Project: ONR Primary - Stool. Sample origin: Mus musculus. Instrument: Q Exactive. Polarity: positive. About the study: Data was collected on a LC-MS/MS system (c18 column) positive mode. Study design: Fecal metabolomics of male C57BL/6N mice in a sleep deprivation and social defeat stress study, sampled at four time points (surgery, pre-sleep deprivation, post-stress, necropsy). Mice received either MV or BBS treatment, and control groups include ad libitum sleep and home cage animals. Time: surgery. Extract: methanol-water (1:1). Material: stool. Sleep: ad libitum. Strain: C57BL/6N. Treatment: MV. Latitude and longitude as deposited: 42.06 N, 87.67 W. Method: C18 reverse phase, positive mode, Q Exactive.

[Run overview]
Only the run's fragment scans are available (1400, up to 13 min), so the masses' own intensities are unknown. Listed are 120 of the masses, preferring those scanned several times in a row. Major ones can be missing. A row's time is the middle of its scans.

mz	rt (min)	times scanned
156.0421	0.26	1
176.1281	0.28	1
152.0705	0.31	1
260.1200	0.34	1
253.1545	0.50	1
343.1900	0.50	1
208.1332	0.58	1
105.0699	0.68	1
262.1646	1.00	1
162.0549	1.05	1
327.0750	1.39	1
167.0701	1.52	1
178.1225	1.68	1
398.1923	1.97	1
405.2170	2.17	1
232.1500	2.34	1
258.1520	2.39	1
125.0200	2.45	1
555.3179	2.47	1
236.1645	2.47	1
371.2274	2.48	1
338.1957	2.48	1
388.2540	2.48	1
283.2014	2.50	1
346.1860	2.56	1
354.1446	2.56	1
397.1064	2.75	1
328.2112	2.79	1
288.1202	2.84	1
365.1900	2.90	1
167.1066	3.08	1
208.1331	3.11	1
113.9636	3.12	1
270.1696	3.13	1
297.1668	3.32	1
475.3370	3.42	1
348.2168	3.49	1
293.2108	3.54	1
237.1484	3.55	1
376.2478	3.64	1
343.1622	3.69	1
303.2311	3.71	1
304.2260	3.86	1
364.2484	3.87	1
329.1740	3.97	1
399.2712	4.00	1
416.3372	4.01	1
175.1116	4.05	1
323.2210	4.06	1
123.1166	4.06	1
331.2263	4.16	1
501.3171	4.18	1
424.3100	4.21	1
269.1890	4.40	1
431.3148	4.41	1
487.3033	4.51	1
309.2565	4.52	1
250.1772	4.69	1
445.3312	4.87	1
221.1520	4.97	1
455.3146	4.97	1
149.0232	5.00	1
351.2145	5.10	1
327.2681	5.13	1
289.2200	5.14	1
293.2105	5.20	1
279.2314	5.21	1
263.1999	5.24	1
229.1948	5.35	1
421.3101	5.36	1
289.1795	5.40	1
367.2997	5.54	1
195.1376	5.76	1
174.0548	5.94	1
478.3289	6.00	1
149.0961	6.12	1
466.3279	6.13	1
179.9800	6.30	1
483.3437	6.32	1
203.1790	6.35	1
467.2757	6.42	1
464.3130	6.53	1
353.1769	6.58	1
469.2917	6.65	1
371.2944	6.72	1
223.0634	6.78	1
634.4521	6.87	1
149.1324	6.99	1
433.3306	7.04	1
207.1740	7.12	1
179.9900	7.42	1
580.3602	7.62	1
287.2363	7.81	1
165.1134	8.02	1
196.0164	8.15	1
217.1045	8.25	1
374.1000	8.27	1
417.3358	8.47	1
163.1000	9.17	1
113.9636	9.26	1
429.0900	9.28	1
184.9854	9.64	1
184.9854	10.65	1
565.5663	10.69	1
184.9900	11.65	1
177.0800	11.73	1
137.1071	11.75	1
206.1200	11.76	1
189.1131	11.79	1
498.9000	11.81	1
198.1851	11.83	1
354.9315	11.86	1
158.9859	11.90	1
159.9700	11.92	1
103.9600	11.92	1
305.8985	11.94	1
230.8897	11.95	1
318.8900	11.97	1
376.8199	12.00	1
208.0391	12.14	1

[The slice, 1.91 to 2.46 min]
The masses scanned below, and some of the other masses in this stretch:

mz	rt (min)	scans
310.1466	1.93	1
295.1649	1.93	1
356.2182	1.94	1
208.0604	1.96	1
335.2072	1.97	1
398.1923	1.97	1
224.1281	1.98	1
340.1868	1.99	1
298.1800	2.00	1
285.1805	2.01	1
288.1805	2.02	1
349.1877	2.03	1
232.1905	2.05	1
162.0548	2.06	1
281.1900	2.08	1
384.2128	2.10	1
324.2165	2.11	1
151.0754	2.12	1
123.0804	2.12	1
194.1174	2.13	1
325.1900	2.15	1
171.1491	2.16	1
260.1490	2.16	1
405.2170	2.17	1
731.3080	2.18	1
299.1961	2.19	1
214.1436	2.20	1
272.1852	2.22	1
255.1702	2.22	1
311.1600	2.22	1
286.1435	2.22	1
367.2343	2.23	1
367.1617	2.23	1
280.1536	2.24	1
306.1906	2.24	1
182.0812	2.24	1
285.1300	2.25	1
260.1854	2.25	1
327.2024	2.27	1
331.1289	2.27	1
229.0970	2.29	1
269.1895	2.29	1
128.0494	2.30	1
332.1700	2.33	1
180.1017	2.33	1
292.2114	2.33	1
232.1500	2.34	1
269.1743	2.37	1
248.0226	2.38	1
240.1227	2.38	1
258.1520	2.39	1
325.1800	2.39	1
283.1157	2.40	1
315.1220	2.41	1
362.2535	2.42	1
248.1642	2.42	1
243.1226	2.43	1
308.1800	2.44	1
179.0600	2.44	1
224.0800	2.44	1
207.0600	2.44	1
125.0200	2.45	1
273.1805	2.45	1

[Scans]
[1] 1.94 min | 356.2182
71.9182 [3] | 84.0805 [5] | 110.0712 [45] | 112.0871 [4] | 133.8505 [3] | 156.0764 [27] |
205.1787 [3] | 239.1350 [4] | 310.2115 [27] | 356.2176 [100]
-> Ion formula probably C17H30N3O5+. (p = 0.89). Likely class: Carboxylic acids and derivatives. This scan alone may not settle the call.
Peak formulas, by exact mass:
  84.0805 C5H10N+
  110.0712 C5H8N3+
  112.0871 C5H10N3+
  156.0764 C6H10N3O2+
  310.2115 C16H28N3O3+ (CH2O2 lost)
  356.2176 C17H30N3O5+ (precursor)

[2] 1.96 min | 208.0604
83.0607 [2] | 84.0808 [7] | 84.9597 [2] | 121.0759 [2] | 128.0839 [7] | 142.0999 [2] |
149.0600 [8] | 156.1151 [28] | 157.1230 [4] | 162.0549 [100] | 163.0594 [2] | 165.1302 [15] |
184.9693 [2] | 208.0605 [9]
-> Ion C10H10NO4+, likely [M+H]+ of C10H9NO4; structure open. (p = 0.72).
Peak formulas, by exact mass:
  149.0600 C9H9O2+ (CHNO2 lost)
  162.0549 C9H8NO2+ (CH2O2 lost)
  208.0605 C10H10NO4+ (precursor)
Ranked candidates for C10H9NO4 [M+H]+:
  2-(6-hydroxy-2-oxo-1,3-dihydroindol-3-yl)acetic acid, O=C(O)CC1C(=O)Nc2cc(O)ccc21 0.05
  2-(5,6-dihydroxy-1H-indol-3-yl)acetic acid, O=C(O)Cc1c[nH]c2cc(O)c(O)cc12 0.04
  JS-1, O=C(O)C1Cc2cc(O)c(O)cc2C=N1 0.03
  none of these 0.88

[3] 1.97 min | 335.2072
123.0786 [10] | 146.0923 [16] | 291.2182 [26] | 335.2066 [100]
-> Ion C17H27N4O3+, likely [M+H]+ of C17H26N4O3; structure open. This scan alone may not settle the call. (p = 0.71).
Peak formulas, by exact mass:
  123.0786 C6H9N3+•
  146.0923 C5H12N3O2+
  291.2182 C16H27N4O+ (CO2 lost)
  335.2066 C17H27N4O3+ (precursor)

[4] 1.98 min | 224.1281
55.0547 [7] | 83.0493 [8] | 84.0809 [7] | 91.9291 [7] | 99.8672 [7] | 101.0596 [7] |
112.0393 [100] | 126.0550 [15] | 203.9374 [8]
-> Ion formula probably C12H18NO3+. (p = 0.82).
Peak formulas, by exact mass:
  55.0547 C4H7+
  83.0493 C5H7O+
  84.0809 C5H10N+
  101.0596 C5H9O2+
  112.0393 C5H6NO2+
  126.0550 C6H8NO2+ (C6H10O lost)

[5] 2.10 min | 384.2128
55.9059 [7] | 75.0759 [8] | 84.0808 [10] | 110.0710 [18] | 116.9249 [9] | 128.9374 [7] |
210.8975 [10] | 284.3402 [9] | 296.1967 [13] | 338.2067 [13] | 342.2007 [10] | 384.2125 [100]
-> Ion formula probably C18H30N3O6+. This scan alone may not settle the call. (p = 0.74).
Peak formulas, by exact mass:
  84.0808 C5H10N+
  110.0710 C5H8N3+
  296.1967 C15H26N3O3+ (C3H4O3 lost)
  338.2067 C17H28N3O4+ (CH2O2 lost)
  342.2007 C16H28N3O5+ (C2H2O lost)
  384.2125 C18H30N3O6+ (precursor)
Ranked candidates for C18H29N3O6 [M+H]+:
  CCCNC(=O)C1OC1C(=O)NC(C(=O)N1CCCC1C(=O)O)C(C)CC 0.12
  none of these 0.88

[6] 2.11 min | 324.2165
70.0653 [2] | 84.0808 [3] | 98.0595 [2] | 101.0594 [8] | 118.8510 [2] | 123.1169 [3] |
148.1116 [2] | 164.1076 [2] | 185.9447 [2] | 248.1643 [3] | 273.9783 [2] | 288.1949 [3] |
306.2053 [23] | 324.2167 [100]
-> Ion formula C18H30NO4+; adduct and structure open. This scan alone may not settle the call. (p = 0.97).
Peak formulas, by exact mass:
  70.0653 C4H8N+
  84.0808 C5H10N+
  98.0595 C5H8NO+
  101.0594 C5H9O2+
  123.1169 C9H15+
  148.1116 C10H14N+
  164.1076 C10H14NO+
  248.1643 C15H22NO2+ (C3H8O2 lost)
  288.1949 C18H26NO2+ (2 H2O lost)
  306.2053 C18H28NO3+ (H2O lost)
  324.2167 C18H30NO4+ (precursor)
Ranked candidates for C18H29NO4 [M+H]+:
  Cicloprolol, CC(C)NCC(O)COc1ccc(OCCOCC2CC2)cc1 0.10
  none of these 0.90

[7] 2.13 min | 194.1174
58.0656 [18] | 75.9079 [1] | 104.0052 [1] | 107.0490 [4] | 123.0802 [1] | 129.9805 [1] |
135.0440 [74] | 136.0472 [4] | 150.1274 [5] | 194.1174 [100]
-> [M]+ of C11H16NO2; a weak lead is (4-carboxyphenyl)methyl-trimethylazanium, C[N+](C)(C)Cc1ccc(C(=O)O)cc1 or something close to it. (p = 0.52).
Peak formulas, by exact mass:
  58.0656 C3H8N+
  107.0490 C7H7O+ (C4H9NO lost)
  135.0440 C8H7O2+ (C3H9N lost)
  150.1274 C10H16N+ (CO2 lost)
  194.1174 C11H16NO2+ (precursor)
Ranked candidates for C11H16NO2 [M]+:
  (4-carboxyphenyl)methyl-trimethylazanium, C[N+](C)(C)Cc1ccc(C(=O)O)cc1 0.50
  (3-carboxyphenyl)methyl-trimethylazanium, C[N+](C)(C)Cc1cccc(C(=O)O)c1 0.06
  none of these 0.44

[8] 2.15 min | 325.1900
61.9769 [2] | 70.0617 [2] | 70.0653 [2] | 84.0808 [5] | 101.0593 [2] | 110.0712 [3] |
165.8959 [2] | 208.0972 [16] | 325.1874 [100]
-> Fragments with one fitting formula: 110.0712 C5H8N3+, 84.0808 C5H10N+, 70.0653 C4H8N+.

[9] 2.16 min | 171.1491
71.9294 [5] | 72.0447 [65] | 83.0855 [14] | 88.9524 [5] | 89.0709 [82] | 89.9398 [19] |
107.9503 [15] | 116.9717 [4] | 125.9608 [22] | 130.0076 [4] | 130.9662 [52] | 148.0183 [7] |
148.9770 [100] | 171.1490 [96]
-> Ion formula probably C9H19N2O+.

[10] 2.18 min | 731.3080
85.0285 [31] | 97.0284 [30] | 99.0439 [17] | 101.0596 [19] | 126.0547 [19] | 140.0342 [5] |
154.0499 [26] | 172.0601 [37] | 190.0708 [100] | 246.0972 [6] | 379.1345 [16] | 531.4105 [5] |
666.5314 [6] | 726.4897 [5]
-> Fragments with one fitting formula: 154.0499 C7H8NO3+, 140.0342 C6H6NO3+, 126.0547 C6H8NO2+, 101.0596 C5H9O2+, 99.0439 C5H7O2+, 97.0284 C5H5O2+, 85.0285 C4H5O2+.

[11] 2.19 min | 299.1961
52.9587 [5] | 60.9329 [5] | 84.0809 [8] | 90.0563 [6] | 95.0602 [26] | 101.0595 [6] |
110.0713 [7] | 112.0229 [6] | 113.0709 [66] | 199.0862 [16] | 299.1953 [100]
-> Ion formula probably C15H27N2O4+. This scan alone may not settle the call. (p = 0.86).
Peak formulas, by exact mass:
  84.0809 C5H10N+
  95.0602 C5H7N2+
  101.0595 C5H9O2+
  113.0709 C5H9N2O+
  299.1953 C15H27N2O4+ (precursor)

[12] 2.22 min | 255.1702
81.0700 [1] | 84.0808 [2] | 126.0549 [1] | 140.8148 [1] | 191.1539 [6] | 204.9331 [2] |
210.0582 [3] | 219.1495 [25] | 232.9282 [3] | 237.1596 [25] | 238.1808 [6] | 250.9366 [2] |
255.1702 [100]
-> Ion formula C13H23N2O3+; adduct and structure open. (p = 0.97).
Peak formulas, by exact mass:
  81.0700 C6H9+
  84.0808 C5H10N+
  126.0549 C6H8NO2+
  191.1539 C12H19N2+ (CH2O2 + H2O lost)
  219.1495 C13H19N2O+ (2 H2O lost)
  237.1596 C13H21N2O2+ (H2O lost)
  255.1702 C13H23N2O3+ (precursor)

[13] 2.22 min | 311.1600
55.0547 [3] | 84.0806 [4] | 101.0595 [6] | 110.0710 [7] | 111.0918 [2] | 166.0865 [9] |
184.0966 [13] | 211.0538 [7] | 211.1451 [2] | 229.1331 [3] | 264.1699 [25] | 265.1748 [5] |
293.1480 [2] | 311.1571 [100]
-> Fragments with one fitting formula: 166.0865 C9H12NO2+, 111.0918 C6H11N2+, 110.0710 C5H8N3+, 101.0595 C5H9O2+, 84.0806 C5H10N+, 55.0547 C4H7+.

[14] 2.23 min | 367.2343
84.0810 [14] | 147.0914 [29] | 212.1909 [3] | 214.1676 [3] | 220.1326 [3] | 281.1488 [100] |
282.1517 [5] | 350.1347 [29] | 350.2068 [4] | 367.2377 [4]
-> Ion C18H31N4O4+, likely [M+H]+ of C18H30N4O4; structure open. This scan alone may not settle the call. (p = 0.71).
Peak formulas, by exact mass:
  84.0810 C5H10N+
  147.0914 C9H11N2+
  281.1488 C14H21N2O4+ (C4H10N2 lost)
  350.2068 C18H28N3O4+ (NH3 lost)
  367.2377 C18H31N4O4+ (precursor)

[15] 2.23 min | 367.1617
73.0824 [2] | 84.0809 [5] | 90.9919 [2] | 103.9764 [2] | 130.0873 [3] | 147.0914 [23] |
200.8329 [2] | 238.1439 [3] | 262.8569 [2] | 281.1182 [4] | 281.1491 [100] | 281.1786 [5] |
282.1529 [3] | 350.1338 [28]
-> Ion formula probably C16H23N4O6+. This scan alone may not settle the call. (p = 0.78).
Peak formulas, by exact mass:
  84.0809 C5H10N+
  147.0914 C9H11N2+
  281.1491 C14H21N2O4+ (C2H2N2O2 lost)
  350.1338 C16H20N3O6+ (NH3 lost)

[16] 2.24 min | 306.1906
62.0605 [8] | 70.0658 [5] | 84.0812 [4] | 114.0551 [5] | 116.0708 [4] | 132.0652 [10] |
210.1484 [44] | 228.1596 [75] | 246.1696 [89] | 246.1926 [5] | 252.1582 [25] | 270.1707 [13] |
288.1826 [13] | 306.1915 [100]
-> Ion C14H28NO6+, likely [M+H]+ of C14H27NO6; structure open. (p = 0.99).
Peak formulas, by exact mass:
  62.0605 C2H8NO+
  70.0658 C4H8N+
  84.0812 C5H10N+
  114.0551 C5H8NO2+
  116.0708 C5H10NO2+
  132.0652 C5H10NO3+
  210.1484 C12H20NO2+
  228.1596 C12H22NO3+ (C2H6O3 lost)
  246.1696 C12H24NO4+ (C2H4O2 lost)
  252.1582 C14H22NO3+ (3 H2O lost)
  270.1707 C14H24NO4+ (2 H2O lost)
  306.1915 C14H28NO6+ (precursor)

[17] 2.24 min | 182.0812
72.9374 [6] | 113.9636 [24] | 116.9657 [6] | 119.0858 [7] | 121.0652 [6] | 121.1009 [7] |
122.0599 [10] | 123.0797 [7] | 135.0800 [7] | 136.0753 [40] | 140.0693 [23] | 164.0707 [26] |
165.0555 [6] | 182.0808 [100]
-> Ion C9H12NO3+, likely [M+H]+ of C9H11NO3; structure open. This scan alone may not settle the call. (p = 0.82).
Peak formulas, by exact mass:
  121.0652 C8H9O+ (CH3NO2 lost)
  122.0599 C7H8NO+ (C2H4O2 lost)
  123.0797 C8H11O+ (CHNO2 lost)
  136.0753 C8H10NO+ (CH2O2 lost)
  164.0707 C9H10NO2+ (H2O lost)
  165.0555 C9H9O3+ (NH3 lost)
  182.0808 C9H12NO3+ (precursor)

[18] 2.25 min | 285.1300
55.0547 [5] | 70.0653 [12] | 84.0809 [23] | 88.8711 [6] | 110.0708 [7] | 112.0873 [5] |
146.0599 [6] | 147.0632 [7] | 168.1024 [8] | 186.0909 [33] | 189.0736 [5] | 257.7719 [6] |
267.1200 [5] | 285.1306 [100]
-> Mass differences fit H2O to 267.1200. Fragments with one fitting formula: 110.0708 C5H8N3+, 84.0809 C5H10N+, 70.0653 C4H8N+, 55.0547 C4H7+.

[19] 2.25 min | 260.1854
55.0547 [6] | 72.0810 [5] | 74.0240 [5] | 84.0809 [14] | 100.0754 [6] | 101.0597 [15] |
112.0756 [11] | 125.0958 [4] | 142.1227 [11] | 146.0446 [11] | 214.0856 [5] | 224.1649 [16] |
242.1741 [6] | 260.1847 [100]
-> Ion formula C13H26NO4+; adduct and structure open. (p = 0.98). Likely class: Fatty Acyls.
Peak formulas, by exact mass:
  55.0547 C4H7+
  72.0810 C4H10N+
  74.0240 C2H4NO2+
  84.0809 C5H10N+
  100.0754 C5H10NO+
  101.0597 C5H9O2+
  112.0756 C6H10NO+
  125.0958 C8H13O+
  142.1227 C8H16NO+
  146.0446 C5H8NO4+
  224.1649 C13H22NO2+ (2 H2O lost)
  242.1741 C13H24NO3+ (H2O lost)
  260.1847 C13H26NO4+ (precursor)

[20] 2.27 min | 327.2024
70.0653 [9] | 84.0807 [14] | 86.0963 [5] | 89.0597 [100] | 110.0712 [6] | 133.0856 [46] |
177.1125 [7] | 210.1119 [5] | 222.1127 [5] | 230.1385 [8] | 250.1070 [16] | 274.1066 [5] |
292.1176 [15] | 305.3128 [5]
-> Tentative formulas, best first: C15H27N4O4+ 0.57. The first would be C15H26N4O4 as [M+H]+. Under C15H27N4O4+: fragment formulas: 230.1385 C11H20NO4+, 222.1127 C12H16NO3+, 210.1119 C11H16NO3+, 110.0712 C5H8N3+, 86.0963 C5H12N+, 84.0807 C5H10N+, 70.0653 C4H8N+.

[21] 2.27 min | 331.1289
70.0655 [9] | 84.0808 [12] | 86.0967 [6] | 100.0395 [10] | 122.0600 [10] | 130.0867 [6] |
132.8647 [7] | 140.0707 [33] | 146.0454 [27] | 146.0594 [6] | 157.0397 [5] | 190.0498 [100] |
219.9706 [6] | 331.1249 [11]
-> Tentative formulas, best first: C17H19N2O5+ 0.60. The first would be C17H18N2O5 as [M+H]+. Under C17H19N2O5+: peaks explained: 190.0498 C10H8NO3+, 157.0397 C9H5N2O+, 146.0594 C9H8NO+, 146.0454 C5H8NO4+, 140.0707 C7H10NO2+, 130.0867 C6H12NO2+, 122.0600 C7H8NO+, 100.0395 C4H6NO2+, 86.0967 C5H12N+, 84.0808 C5H10N+, 70.0655 C4H8N+.

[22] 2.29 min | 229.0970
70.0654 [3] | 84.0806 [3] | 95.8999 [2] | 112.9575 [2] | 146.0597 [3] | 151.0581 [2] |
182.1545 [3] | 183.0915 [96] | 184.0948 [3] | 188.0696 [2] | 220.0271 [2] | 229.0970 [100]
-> Ion formula probably C13H13N2O2+. (p = 0.76).
Peak formulas, by exact mass:
  183.0915 C12H11N2+ (CH2O2 lost)
  229.0970 C13H13N2O2+ (precursor)
Ranked candidates for C13H12N2O2 [M+H]+:
  CC1=NC(C(=O)O)Cc2c1[nH]c1ccccc21 0.32
  none of these 0.68

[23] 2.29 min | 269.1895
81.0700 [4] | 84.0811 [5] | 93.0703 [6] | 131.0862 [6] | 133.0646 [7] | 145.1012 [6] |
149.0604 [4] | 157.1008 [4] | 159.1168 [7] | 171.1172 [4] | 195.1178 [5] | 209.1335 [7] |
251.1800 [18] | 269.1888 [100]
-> Mass differences fit H2O to 251.1800. Fragments with one fitting formula: 171.1172 C13H15+, 159.1168 C12H15+, 157.1008 C12H13+, 145.1012 C11H13+, 93.0703 C7H9+, 81.0700 C6H9+.

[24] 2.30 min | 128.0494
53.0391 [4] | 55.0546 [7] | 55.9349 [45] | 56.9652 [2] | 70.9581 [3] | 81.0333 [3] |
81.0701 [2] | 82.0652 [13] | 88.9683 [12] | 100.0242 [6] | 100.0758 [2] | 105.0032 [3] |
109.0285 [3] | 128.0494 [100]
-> Ion formula C9H6N+; adduct and structure open. Another ion of the same compound would help confirm this.

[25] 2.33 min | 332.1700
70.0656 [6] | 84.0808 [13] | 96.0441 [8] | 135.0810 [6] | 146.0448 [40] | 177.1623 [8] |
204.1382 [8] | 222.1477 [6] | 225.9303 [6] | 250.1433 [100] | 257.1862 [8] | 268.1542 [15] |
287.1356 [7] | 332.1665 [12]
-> Ion C15H26NO7+, likely [M+H]+ of C15H25NO7; structure open. (p = 0.95). Likely class: Carboxylic acids and derivatives.
Peak formulas, by exact mass:
  70.0656 C4H8N+
  84.0808 C5H10N+
  96.0441 C5H6NO+
  135.0810 C9H11O+
  146.0448 C5H8NO4+
  204.1382 C13H18NO+
  250.1433 C14H20NO3+
  268.1542 C14H22NO4+ (CH2O2 + H2O lost)
  332.1665 C15H26NO7+ (precursor)

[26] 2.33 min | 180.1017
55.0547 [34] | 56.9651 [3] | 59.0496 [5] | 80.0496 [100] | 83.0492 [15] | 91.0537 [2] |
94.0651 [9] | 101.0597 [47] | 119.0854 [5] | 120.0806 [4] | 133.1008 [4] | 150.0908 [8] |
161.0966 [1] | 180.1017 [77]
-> Ion formula C10H14NO2+; adduct and structure open. (p = 1.00).
Peak formulas, by exact mass:
  55.0547 C4H7+
  59.0496 C3H7O+
  80.0496 C5H6N+
  83.0492 C5H7O+ (C5H7NO lost)
  94.0651 C6H8N+ (C4H6O2 lost)
  101.0597 C5H9O2+ (C5H5N lost)
  119.0854 C9H11+ (CH3NO2 lost)
  120.0806 C8H10N+ (C2H4O2 lost)
  150.0908 C9H12NO+ (CH2O lost)
  180.1017 C10H14NO2+ (precursor)
Ranked candidates for C10H14NO2 [M]+:
  carboxybutylpyridinium, O=C(O)CCCC[n+]1ccccc1 0.29
  none of these 0.71

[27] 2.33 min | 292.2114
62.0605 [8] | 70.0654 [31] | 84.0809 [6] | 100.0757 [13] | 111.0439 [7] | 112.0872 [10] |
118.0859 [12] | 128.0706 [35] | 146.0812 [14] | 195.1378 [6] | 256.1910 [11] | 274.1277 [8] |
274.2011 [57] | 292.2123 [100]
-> Ion C14H30NO5+, likely [M+H]+ of C14H29NO5; structure open. (p = 0.88).
Peak formulas, by exact mass:
  62.0605 C2H8NO+
  70.0654 C4H8N+
  84.0809 C5H10N+
  100.0757 C5H10NO+
  111.0439 C6H7O2+
  118.0859 C5H12NO2+
  128.0706 C6H10NO2+
  146.0812 C6H12NO3+
  195.1378 C12H19O2+
  256.1910 C14H26NO3+ (2 H2O lost)
  274.2011 C14H28NO4+ (H2O lost)
  292.2123 C14H30NO5+ (precursor)

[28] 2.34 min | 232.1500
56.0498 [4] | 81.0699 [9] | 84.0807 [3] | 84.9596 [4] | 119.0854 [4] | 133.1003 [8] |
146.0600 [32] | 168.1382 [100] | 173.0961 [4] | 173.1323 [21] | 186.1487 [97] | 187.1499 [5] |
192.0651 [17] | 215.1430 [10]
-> Unknown.

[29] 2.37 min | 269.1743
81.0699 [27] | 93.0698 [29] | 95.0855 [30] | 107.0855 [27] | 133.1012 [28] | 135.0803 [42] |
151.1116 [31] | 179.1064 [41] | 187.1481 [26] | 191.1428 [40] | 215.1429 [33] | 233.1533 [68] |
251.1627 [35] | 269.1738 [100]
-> Ion C15H25O4+, likely [M+H]+ of C15H24O4; structure open. (p = 0.89).
Peak formulas, by exact mass:
  81.0699 C6H9+
  93.0698 C7H9+
  95.0855 C7H11+
  107.0855 C8H11+
  133.1012 C10H13+
  135.0803 C9H11O+
  151.1116 C10H15O+
  179.1064 C11H15O2+ (C4H10O2 lost)
  187.1481 C14H19+
  191.1428 C13H19O+ (C2H6O3 lost)
  215.1429 C15H19O+ (3 H2O lost)
  233.1533 C15H21O2+ (2 H2O lost)
  269.1738 C15H25O4+ (precursor)
Ranked candidates for C15H24O4 [M+H]+:
  Deoxydihydro-artemisinin, CC1CCC2C(C)C(O)OC3OC4(C)CCC1C32O4 0.08
  CC1CCC2C(C)COC3OC4(C)CCC1C32OO4 0.03
  none of these 0.89

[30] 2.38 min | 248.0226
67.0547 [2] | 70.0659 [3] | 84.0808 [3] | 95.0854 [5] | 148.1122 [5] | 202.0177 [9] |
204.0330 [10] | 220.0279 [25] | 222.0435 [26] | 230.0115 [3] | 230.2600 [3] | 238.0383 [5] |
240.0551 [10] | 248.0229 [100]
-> Probably not a sample metabolite as such: calcium adduct ion, CaC10H10NO4+. (p = 0.82)

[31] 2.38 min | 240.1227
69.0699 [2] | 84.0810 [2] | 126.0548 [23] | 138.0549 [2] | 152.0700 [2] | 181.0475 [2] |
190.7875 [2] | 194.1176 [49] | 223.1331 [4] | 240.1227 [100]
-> Ion C12H18NO4+, likely [M+H]+ of C12H17NO4; structure open. (p = 0.97). Likely class: Carboxylic acids and derivatives.
Peak formulas, by exact mass:
  69.0699 C5H9+
  84.0810 C5H10N+
  126.0548 C6H8NO2+
  138.0549 C7H8NO2+
  152.0700 C8H10NO2+ (C4H8O2 lost)
  194.1176 C11H16NO2+ (CH2O2 lost)
  240.1227 C12H18NO4+ (precursor)

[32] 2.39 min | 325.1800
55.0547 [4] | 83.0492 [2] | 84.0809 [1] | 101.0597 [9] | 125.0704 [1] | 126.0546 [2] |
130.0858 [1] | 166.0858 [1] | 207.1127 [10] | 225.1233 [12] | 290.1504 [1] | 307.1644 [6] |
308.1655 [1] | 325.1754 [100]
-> Fragments with one fitting formula: 101.0597 C5H9O2+, 84.0809 C5H10N+, 83.0492 C5H7O+, 55.0547 C4H7+.

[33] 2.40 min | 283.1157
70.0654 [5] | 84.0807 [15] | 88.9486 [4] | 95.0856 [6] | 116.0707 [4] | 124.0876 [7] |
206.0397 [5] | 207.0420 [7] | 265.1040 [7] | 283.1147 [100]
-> Fragments with one fitting formula: 116.0707 C5H10NO2+, 95.0856 C7H11+, 84.0807 C5H10N+, 70.0654 C4H8N+.

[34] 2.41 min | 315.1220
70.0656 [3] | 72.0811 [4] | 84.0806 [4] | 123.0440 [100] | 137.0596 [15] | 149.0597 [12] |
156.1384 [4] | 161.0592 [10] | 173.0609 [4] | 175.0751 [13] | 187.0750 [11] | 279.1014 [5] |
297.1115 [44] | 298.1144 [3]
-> Ion C18H19O5+, likely [M+H]+ of C18H18O5; structure open. (p = 0.75).
Peak formulas, by exact mass:
  123.0440 C7H7O2+
  137.0596 C8H9O2+
  149.0597 C9H9O2+
  161.0592 C10H9O2+
  175.0751 C11H11O2+
  187.0750 C12H11O2+
  279.1014 C18H15O3+ (2 H2O lost)
  297.1115 C18H17O4+ (H2O lost)

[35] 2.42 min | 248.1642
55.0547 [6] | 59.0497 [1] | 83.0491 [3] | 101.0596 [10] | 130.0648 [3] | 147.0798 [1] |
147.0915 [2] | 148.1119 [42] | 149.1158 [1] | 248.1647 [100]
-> Ion formula C15H22NO2+; adduct and structure open. (p = 1.00).
Peak formulas, by exact mass:
  55.0547 C4H7+
  83.0491 C5H7O+
  101.0596 C5H9O2+
  130.0648 C9H8N+
  148.1119 C10H14N+
  248.1647 C15H22NO2+ (precursor)

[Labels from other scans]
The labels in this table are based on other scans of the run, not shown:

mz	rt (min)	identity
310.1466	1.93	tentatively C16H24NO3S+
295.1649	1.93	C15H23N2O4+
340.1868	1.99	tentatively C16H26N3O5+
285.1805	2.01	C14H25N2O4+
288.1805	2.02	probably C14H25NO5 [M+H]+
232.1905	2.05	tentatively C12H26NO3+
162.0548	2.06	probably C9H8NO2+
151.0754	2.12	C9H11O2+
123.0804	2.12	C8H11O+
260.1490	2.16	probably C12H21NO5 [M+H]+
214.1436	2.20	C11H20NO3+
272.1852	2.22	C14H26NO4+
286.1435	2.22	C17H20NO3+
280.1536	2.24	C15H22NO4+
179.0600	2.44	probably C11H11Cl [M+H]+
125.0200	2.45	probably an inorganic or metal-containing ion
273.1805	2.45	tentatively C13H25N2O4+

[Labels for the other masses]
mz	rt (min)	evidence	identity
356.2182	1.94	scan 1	tentatively C17H30N3O5+
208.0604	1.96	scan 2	probably C10H9NO4 [M+H]+
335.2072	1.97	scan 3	probably C17H26N4O3 [M+H]+
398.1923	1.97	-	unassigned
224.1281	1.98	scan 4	tentatively C12H18NO3+
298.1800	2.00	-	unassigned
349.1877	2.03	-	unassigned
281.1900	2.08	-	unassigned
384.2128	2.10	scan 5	tentatively C18H30N3O6+
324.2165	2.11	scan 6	probably C18H30NO4+
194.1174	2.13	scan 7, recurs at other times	tentatively (4-carboxyphenyl)methyl-trimethylazanium or an isomer, C11H16NO2 [M]+, usually a lab contaminant (perhaps background, or a peak's tail)
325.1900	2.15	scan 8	unassigned
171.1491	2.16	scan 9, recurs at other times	tentatively C9H19N2O+ (perhaps background, or a peak's tail)
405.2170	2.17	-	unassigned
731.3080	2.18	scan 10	unassigned
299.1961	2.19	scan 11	tentatively C15H27N2O4+
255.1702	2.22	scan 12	C13H23N2O3+
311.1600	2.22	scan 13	unassigned
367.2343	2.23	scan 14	probably C18H30N4O4 [M+H]+
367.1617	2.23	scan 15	tentatively C16H23N4O6+
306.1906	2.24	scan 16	probably C14H27NO6 [M+H]+
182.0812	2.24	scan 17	probably C9H11NO3 [M+H]+
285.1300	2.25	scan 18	unassigned
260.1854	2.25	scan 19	C13H26NO4+
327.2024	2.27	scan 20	unassigned
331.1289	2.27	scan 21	unassigned
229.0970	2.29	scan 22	tentatively C13H13N2O2+
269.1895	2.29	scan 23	unassigned
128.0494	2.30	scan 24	probably C9H6N+
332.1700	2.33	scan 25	probably C15H25NO7 [M+H]+
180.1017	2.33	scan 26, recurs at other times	C10H14NO2+ (perhaps background, or a peak's tail)
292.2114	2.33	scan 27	probably C14H29NO5 [M+H]+
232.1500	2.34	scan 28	unassigned
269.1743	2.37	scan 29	probably C15H24O4 [M+H]+
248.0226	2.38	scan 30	probably a calcium adduct ion
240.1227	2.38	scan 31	probably C12H17NO4 [M+H]+
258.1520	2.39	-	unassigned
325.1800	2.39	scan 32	unassigned
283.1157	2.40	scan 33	unassigned
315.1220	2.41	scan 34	probably C18H18O5 [M+H]+
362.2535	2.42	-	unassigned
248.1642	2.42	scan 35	C15H22NO2+
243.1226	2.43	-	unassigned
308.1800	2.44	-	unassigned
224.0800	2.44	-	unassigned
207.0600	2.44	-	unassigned